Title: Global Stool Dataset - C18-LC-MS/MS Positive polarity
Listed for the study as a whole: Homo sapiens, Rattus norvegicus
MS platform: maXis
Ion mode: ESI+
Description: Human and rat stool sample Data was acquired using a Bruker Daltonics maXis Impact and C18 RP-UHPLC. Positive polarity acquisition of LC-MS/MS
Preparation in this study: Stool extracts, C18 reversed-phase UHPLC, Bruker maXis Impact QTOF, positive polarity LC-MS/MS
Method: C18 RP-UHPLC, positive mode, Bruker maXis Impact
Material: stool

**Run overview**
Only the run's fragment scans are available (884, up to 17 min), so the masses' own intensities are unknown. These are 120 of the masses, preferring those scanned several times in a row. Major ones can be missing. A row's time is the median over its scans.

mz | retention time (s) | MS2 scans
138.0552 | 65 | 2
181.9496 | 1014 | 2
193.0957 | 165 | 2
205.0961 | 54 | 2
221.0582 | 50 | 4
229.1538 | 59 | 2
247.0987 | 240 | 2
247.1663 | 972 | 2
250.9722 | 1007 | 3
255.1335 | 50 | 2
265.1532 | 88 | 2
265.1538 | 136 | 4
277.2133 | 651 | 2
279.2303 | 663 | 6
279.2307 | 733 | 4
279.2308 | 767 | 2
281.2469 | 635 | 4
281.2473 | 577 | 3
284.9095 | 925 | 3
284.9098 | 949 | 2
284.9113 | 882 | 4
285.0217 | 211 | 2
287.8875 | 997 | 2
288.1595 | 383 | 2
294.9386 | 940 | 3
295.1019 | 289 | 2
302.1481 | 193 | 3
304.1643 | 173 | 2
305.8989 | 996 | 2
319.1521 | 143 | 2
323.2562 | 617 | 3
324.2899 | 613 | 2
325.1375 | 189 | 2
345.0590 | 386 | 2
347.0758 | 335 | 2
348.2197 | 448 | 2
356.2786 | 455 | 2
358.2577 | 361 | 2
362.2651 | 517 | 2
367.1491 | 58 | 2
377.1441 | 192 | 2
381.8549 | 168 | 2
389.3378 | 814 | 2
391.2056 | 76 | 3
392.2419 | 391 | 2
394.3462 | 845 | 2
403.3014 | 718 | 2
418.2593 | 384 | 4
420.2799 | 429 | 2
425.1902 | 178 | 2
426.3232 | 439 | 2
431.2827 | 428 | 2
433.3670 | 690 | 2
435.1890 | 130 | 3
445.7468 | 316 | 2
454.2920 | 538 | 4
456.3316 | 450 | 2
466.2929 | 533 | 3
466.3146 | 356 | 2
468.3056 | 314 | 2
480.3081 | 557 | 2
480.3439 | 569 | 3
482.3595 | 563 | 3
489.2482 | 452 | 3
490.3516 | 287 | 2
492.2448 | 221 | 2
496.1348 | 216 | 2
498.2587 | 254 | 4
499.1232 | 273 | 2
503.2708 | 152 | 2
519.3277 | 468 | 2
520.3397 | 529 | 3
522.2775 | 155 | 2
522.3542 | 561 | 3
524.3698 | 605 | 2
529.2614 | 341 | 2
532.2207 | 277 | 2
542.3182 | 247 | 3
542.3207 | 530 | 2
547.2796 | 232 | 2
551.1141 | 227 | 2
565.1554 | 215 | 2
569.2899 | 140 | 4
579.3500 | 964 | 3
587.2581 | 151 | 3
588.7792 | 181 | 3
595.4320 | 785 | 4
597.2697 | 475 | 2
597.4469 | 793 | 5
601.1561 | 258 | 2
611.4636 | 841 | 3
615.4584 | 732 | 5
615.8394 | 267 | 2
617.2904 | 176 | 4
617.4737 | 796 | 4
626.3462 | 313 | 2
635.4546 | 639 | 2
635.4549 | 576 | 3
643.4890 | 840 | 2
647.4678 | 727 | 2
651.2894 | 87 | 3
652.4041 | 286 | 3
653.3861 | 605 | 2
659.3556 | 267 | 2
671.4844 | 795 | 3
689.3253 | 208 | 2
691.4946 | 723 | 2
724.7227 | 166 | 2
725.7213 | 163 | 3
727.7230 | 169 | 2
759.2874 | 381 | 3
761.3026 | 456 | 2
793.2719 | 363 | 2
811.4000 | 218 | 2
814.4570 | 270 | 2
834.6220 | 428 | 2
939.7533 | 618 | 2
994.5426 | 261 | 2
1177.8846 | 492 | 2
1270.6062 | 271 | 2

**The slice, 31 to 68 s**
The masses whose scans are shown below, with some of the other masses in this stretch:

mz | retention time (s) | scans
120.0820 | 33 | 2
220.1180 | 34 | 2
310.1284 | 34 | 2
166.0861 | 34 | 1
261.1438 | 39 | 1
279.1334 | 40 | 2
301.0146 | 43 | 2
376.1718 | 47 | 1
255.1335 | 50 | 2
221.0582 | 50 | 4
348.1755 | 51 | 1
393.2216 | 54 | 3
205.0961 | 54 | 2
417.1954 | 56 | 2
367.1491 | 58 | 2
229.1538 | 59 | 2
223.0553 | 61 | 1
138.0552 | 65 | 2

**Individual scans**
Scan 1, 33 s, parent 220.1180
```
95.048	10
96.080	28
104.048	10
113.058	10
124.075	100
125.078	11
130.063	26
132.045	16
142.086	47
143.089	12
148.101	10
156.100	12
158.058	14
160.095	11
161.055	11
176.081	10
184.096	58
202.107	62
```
[M+H]+ of C9H17NO5, probably pantothenic acid, CC(C)(CO)C(O)C(=O)NCCC(=O)O.
Peak assignments: 95.048 = C6H7O+ | 96.080 = C6H10N+ | 104.048 = C7H6N+ | 113.058 = C6H9O2+ | 124.075 = C7H10NO+ | 130.063 = C9H8N+ | 132.045 = C8H6NO+ | 142.086 = C7H12NO2+ | 156.100 = C8H14NO2+ | 160.095 = C7H14NO3+ (*CNC(=O)C(O)C(C)(C)CO) | 184.096 = C9H14NO3+ | 202.107 = C9H16NO4+
Ranked candidates for C9H17NO5 [M+H]+: pantothenic acid, CC(C)(CO)C(O)C(=O)NCCC(=O)O: 0.81 | 3-[(2,4-dihydroxy-4-methylpentanoyl)amino]propanoic acid, CC(C)(O)CC(O)C(=O)NCCC(=O)O: 0.07 | not listed: 0.12

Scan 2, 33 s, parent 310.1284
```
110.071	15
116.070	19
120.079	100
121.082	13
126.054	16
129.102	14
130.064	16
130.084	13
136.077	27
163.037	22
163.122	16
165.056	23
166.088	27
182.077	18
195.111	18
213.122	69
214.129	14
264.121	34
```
Best ion formula, uncertain: C15H20NO6+.
Peak assignments: 116.070 = C5H10NO2+ | 120.079 = C8H10N+ | 126.054 = C6H8NO2+ | 130.064 = C9H8N+ | 130.084 = C6H12NO2+ | 136.077 = C8H10NO+ | 163.037 = C9H7O3+ | 264.121 = C14H18NO4+

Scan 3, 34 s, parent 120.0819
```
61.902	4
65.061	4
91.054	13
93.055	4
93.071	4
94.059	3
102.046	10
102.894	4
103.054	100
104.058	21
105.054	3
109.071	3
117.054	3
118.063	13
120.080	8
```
Composition C8H10N+; not identified further. This scan alone may not settle the call.
Peak assignments: 91.054 = C7H7+ | 103.054 = C8H7+ | 120.080 = C8H10N+ precursor

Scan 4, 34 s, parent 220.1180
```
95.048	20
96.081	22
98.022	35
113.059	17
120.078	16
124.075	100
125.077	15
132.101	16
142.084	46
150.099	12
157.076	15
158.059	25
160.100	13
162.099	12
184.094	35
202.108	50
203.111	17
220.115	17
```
Best ion formula, uncertain: C9H18NO5+.
Peak assignments: 95.048 = C6H7O+ | 96.081 = C6H10N+ | 98.022 = C4H4NO2+ | 113.059 = C6H9O2+ | 124.075 = C7H10NO+ | 132.101 = C6H14NO2+ | 142.084 = C7H12NO2+ | 184.094 = C9H14NO3+ | 202.108 = C9H16NO4+ | 220.115 = C9H18NO5+ precursor
Ranked candidates for C9H17NO5 [M+H]+: pantothenic acid, CC(C)(CO)C(O)C(=O)NCCC(=O)O: 0.28 | not listed: 0.72

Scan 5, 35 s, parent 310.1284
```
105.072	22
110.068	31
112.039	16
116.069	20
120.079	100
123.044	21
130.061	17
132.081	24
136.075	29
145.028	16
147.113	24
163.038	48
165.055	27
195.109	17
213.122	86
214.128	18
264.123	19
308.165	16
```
Best ion formula, uncertain: C15H20NO6+.
Peak assignments: 112.039 = C5H6NO2+ | 116.069 = C5H10NO2+ | 120.079 = C8H10N+ | 123.044 = C7H7O2+ | 132.081 = C9H10N+ | 136.075 = C8H10NO+ | 145.028 = C9H5O2+ | 163.038 = C9H7O3+ | 165.055 = C9H9O3+ | 264.123 = C14H18NO4+

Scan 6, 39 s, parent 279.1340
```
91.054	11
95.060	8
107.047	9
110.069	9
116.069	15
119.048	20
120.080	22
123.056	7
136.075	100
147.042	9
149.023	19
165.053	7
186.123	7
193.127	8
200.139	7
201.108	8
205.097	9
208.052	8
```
Tentatively tyrosyl-proline, NC(Cc1ccc(O)cc1)C(=O)N1CCCC1C(=O)O or a related isomer (C14H18N2O4, [M+H]+). This scan alone may not settle the call.
Peak assignments: 91.054 = C7H7+ | 95.060 = C5H7N2+ | 107.047 = C7H7O+ | 116.069 = C5H10NO2+ | 119.048 = C8H7O+ | 120.080 = C8H10N+ | 123.056 = C6H7N2O+ | 136.075 = C8H10NO+ | 147.042 = C9H7O2+ | 149.023 = C8H5O3+ | 165.053 = C9H9O3+ | 205.097 = C11H13N2O2+
Ranked candidates for C14H18N2O4 [M+H]+: tyrosyl-proline, NC(Cc1ccc(O)cc1)C(=O)N1CCCC1C(=O)O: 0.48 | not listed: 0.52

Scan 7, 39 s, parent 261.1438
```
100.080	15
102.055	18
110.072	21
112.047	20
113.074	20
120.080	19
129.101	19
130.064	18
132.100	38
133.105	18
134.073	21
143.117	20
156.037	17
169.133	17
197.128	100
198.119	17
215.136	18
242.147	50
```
Best ion formula, uncertain: C11H21N2O5+. This scan alone may not settle the call.

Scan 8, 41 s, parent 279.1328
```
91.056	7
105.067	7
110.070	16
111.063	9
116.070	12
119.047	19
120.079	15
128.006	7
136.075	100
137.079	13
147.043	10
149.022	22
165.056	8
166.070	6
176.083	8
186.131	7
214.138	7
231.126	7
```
Best ion formula, uncertain: C14H19N2O4+. Likely class: Carboxylic acids and derivatives.
Peak assignments: 105.067 = C3H9N2O2+ | 116.070 = C5H10NO2+ | 119.047 = C8H7O+ | 120.079 = C8H10N+ | 136.075 = C8H10NO+ | 147.043 = C9H7O2+ | 149.022 = C8H5O3+ | 165.056 = C9H9O3+

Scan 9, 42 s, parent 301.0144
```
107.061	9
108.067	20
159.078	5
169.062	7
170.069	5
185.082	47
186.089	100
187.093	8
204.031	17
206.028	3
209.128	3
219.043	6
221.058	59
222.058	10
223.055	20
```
Mass differences fit SO3 to 221.058. Ranked ion formulas (unconfirmed): C10H10ClN4O3S+ 0.09. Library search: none.

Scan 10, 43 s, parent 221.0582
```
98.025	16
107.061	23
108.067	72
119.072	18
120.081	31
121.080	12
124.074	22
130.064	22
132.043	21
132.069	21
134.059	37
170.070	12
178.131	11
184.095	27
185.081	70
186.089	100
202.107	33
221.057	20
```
Likely formula C10H9ClN4 ([M+H]+, ion C10H10ClN4+). This scan alone may not settle the call.
Peak assignments: 107.061 = C6H7N2+ | 120.081 = C8H10N+ | 130.064 = C9H8N+ | 170.070 = C10H8N3+ | 185.081 = C10H9N4+ | 221.057 = C10H10ClN4+ precursor

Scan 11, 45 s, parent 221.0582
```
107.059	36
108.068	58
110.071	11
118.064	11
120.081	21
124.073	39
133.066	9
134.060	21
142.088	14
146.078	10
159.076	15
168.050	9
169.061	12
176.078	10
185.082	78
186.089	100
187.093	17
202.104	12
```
Likely formula C10H9ClN4 ([M+H]+, ion C10H10ClN4+). This scan alone may not settle the call.
Peak assignments: 107.059 = C6H7N2+ | 118.064 = C8H8N+ | 120.081 = C8H10N+ | 185.082 = C10H9N4+

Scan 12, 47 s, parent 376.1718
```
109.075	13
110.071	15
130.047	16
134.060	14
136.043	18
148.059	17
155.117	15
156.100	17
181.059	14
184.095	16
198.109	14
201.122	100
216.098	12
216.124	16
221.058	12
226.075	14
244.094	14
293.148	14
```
Likely formula C15H25N3O8 ([M+H]+, ion C15H26N3O8+). This scan alone may not settle the call.
Peak assignments: 109.075 = C6H9N2+ | 110.071 = C5H8N3+ | 134.060 = C8H8NO+ | 148.059 = C5H10NO4+ | 155.117 = C8H15N2O+ | 156.100 = C8H14NO2+ | 181.059 = C8H9N2O3+ | 184.095 = C9H14NO3+ | 198.109 = C5H16N3O5+ | 201.122 = C9H17N2O3+ | 216.098 = C8H14N3O4+

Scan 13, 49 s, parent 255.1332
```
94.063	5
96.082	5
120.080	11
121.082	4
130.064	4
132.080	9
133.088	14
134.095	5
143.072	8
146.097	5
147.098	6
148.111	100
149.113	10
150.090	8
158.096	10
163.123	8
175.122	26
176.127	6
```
Likely formula C12H18N2O4 ([M+H]+, ion C12H19N2O4+).
Peak assignments: 96.082 = C6H10N+ | 120.080 = C8H10N+ | 130.064 = C9H8N+ | 132.080 = C9H10N+ | 134.095 = C9H12N+ | 146.097 = C10H12N+ | 148.111 = C10H14N+ | 150.090 = C9H12NO+ | 158.096 = C11H12N+ | 163.123 = C10H15N2+ | 175.122 = C11H15N2+

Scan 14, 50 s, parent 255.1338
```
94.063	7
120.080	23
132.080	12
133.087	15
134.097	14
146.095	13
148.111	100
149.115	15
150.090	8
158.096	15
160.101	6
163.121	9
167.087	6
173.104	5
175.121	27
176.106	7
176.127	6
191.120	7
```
Likely formula C12H18N2O4 ([M+H]+, ion C12H19N2O4+).
Peak assignments: 94.063 = C6H8N+ | 120.080 = C8H10N+ | 132.080 = C9H10N+ | 133.087 = C6H13O3+ | 134.097 = C9H12N+ | 146.095 = C10H12N+ | 148.111 = C10H14N+ | 150.090 = C9H12NO+ | 158.096 = C11H12N+ | 163.121 = C10H15N2+ | 175.121 = C11H15N2+ | 176.106 = C11H14NO+

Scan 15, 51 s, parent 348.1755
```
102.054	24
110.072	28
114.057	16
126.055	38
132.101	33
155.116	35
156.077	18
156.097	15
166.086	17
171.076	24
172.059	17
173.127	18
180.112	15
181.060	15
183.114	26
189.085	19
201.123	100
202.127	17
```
Best ion formula, uncertain: C14H26N3O7+. This scan alone may not settle the call.
Peak assignments: 102.054 = C4H8NO2+ | 126.055 = C6H8NO2+ | 132.101 = C6H14NO2+ | 155.116 = C8H15N2O+ | 156.077 = C6H10N3O2+ | 166.086 = C9H12NO2+ | 171.076 = C7H11N2O3+ | 172.059 = C7H10NO4+ | 173.127 = C8H17N2O2+ | 180.112 = C9H14N3O+ | 181.060 = C8H9N2O3+ | 189.085 = C7H13N2O4+ | 201.123 = C9H17N2O3+

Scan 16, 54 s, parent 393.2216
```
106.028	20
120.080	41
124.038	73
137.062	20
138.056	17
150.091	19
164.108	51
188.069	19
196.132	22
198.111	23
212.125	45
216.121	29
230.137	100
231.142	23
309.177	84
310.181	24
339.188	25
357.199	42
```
Likely formula C17H32N2O8 ([M+H]+, ion C17H33N2O8+). Likely class: Carboxylic acids and derivatives. This scan alone may not settle the call.
Peak assignments: 106.028 = C6H4NO+ | 120.080 = C8H10N+ | 124.038 = C6H6NO2+ | 138.056 = C7H8NO2+ | 150.091 = C9H12NO+ | 164.108 = C10H14NO+ | 188.069 = C11H10NO2+ | 196.132 = C11H18NO2+ | 198.111 = C10H16NO3+ | 212.125 = C11H18NO3+ | 216.121 = C10H18NO4+ | 230.137 = C11H20NO4+ | 339.188 = C17H27N2O5+ | 357.199 = C17H29N2O6+

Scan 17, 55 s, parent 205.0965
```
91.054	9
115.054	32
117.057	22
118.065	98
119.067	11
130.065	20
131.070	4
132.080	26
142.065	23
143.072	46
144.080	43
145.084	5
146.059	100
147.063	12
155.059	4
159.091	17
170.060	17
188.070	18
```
Level 2: Tryptophan | C11H12N2O2 | [M+H]+ | NC(Cc1c[nH]c2ccccc12)C(=O)O Regioisomers cannot be ruled out by MS2. Belongs to Organoheterocyclic compounds > Indoles and derivatives.
Peak assignments: 91.054 = C7H7+ | 115.054 = C9H7+ | 118.065 = C8H8N+ (*c1c[nH]c2ccccc12) | 130.065 = C9H8N+ indolylmethyl (quinolinium) | 132.080 = C9H10N+ (*Cc1c[nH]c2ccccc12) | 142.065 = C10H8N+ | 144.080 = C10H10N+ | 146.059 = C9H8NO+ | 159.091 = C10H11N2+ tryptophan immonium | 170.060 = C11H8NO+ | 188.070 = C11H10NO2+

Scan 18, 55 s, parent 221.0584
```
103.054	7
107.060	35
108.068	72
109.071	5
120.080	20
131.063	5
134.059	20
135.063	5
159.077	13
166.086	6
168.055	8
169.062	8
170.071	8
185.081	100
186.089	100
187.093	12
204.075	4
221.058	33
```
Likely formula C10H9ClN4 ([M+H]+, ion C10H10ClN4+).
Peak assignments: 103.054 = C8H7+ | 107.060 = C6H7N2+ | 120.080 = C8H10N+ | 170.071 = C10H8N3+ | 185.081 = C10H9N4+ | 221.058 = C10H10ClN4+ precursor
Ranked candidates for C10H9ClN4 [M+H]+: 4-N-(6-chloropyridazin-3-yl)benzene-1,4-diamine, Nc1ccc(Nc2ccc(Cl)nn2)cc1: 0.28 | 4-N-(5-chloropyrimidin-2-yl)benzene-1,4-diamine, Nc1ccc(Nc2ncc(Cl)cn2)cc1: 0.04 | Nc1ccc(Nc2nccc(Cl)n2)cc1 (in silico): 0.03 | not listed: 0.65

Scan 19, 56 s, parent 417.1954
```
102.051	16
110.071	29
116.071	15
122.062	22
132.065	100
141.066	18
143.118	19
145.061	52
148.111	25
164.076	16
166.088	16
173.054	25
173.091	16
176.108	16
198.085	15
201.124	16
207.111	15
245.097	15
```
By mass alone: 132.065 C5H10NO3+, 116.071 C5H10NO2+. No confident formula. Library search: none.

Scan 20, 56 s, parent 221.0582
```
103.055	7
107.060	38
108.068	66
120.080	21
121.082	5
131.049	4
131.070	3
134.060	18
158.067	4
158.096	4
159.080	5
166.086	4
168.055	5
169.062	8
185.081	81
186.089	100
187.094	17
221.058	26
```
Likely formula C10H9ClN4 ([M+H]+, ion C10H10ClN4+).
Peak assignments: 103.055 = C8H7+ | 107.060 = C6H7N2+ | 120.080 = C8H10N+ | 185.081 = C10H9N4+ | 221.058 = C10H10ClN4+ precursor
Ranked candidates for C10H9ClN4 [M+H]+: 4-N-(6-chloropyridazin-3-yl)benzene-1,4-diamine, Nc1ccc(Nc2ccc(Cl)nn2)cc1: 0.28 | 4-N-(5-chloropyrimidin-2-yl)benzene-1,4-diamine, Nc1ccc(Nc2ncc(Cl)cn2)cc1: 0.04 | Nc1ccc(Nc2nccc(Cl)n2)cc1 (in silico): 0.03 | not listed: 0.65

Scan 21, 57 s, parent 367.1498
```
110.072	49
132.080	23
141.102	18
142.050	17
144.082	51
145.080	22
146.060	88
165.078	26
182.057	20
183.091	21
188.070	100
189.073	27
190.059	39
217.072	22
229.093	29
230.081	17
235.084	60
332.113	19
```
Tentatively 1-beta-D-Glucopyranosyl-L-tryptophan, NC(Cc1cn(C2OC(CO)C(O)C(O)C2O)c2ccccc12)C(=O)O or a related isomer (C17H22N2O7, [M+H]+).
Peak assignments: 132.080 = C9H10N+ | 141.102 = C7H13N2O+ | 142.050 = C6H8NO3+ | 144.082 = C10H10N+ | 146.060 = C9H8NO+ | 183.091 = C12H11N2+ | 188.070 = C11H10NO2+ | 230.081 = C13H12NO3+ | 332.113 = C17H18NO6+
Ranked candidates for C17H22N2O7 [M+H]+: 1-beta-D-Glucopyranosyl-L-tryptophan, NC(Cc1cn(C2OC(CO)C(O)C(O)C2O)c2ccccc12)C(=O)O: 0.47 | O=C(O)C(Cc1c[nH]c2ccccc12)NCC(=O)C(O)C(O)C(O)CO: 0.06 | not listed: 0.47

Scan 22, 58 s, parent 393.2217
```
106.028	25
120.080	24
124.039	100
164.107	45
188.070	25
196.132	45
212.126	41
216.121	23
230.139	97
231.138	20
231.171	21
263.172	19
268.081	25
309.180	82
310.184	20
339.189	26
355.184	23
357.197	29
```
Likely formula C17H32N2O8 ([M+H]+, ion C17H33N2O8+). This scan alone may not settle the call.
Peak assignments: 106.028 = C6H4NO+ | 120.080 = C8H10N+ | 124.039 = C6H6NO2+ | 164.107 = C10H14NO+ | 188.070 = C11H10NO2+ | 196.132 = C11H18NO2+ | 212.126 = C11H18NO3+ | 216.121 = C10H18NO4+ | 230.139 = C11H20NO4+ | 231.138 = C15H19O2+ | 231.171 = C11H23N2O3+ | 309.180 = C16H25N2O4+ | 339.189 = C17H27N2O5+ | 357.197 = C17H29N2O6+

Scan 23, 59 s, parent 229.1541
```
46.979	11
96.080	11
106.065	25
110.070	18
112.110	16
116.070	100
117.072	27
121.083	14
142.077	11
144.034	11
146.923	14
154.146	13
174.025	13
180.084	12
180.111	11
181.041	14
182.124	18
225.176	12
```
Best ion formula, uncertain: C11H21N2O3+. This scan alone may not settle the call.

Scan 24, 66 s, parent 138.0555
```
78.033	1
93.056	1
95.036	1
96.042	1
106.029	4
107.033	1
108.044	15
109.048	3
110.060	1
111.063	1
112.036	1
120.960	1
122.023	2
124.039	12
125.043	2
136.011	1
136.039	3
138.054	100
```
Composition C7H8NO2+; not identified further.
Peak assignments: 106.029 = C6H4NO+ | 108.044 = C6H6NO+ | 110.060 = C6H8NO+ | 122.023 = C6H4NO2+ | 124.039 = C6H6NO2+ | 138.054 = C7H8NO2+ precursor

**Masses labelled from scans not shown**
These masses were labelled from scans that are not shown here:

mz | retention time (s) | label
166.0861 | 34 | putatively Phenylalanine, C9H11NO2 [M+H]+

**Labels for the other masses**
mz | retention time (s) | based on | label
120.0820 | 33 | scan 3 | probably C8H10N+
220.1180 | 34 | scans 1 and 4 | likely pantothenic acid, C9H17NO5 [M+H]+
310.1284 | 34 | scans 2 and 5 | tentatively C15H20NO6+
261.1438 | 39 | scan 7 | tentatively C11H21N2O5+
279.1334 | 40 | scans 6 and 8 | tentatively tyrosyl-proline or an isomer, C14H18N2O4 [M+H]+
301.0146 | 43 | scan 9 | unknown
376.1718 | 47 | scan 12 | probably C15H25N3O8 [M+H]+
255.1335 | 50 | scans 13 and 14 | probably C12H18N2O4 [M+H]+
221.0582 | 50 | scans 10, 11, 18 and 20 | probably C10H9ClN4 [M+H]+
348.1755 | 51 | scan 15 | tentatively C14H26N3O7+
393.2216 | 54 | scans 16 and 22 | probably C17H32N2O8 [M+H]+
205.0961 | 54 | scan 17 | putatively Tryptophan, C11H12N2O2 [M+H]+
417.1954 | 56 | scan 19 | unknown
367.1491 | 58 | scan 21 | tentatively 1-beta-D-Glucopyranosyl-L-tryptophan or an isomer, C17H22N2O7 [M+H]+
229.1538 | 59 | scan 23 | tentatively C11H21N2O3+
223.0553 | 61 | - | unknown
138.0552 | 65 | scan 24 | C7H8NO2+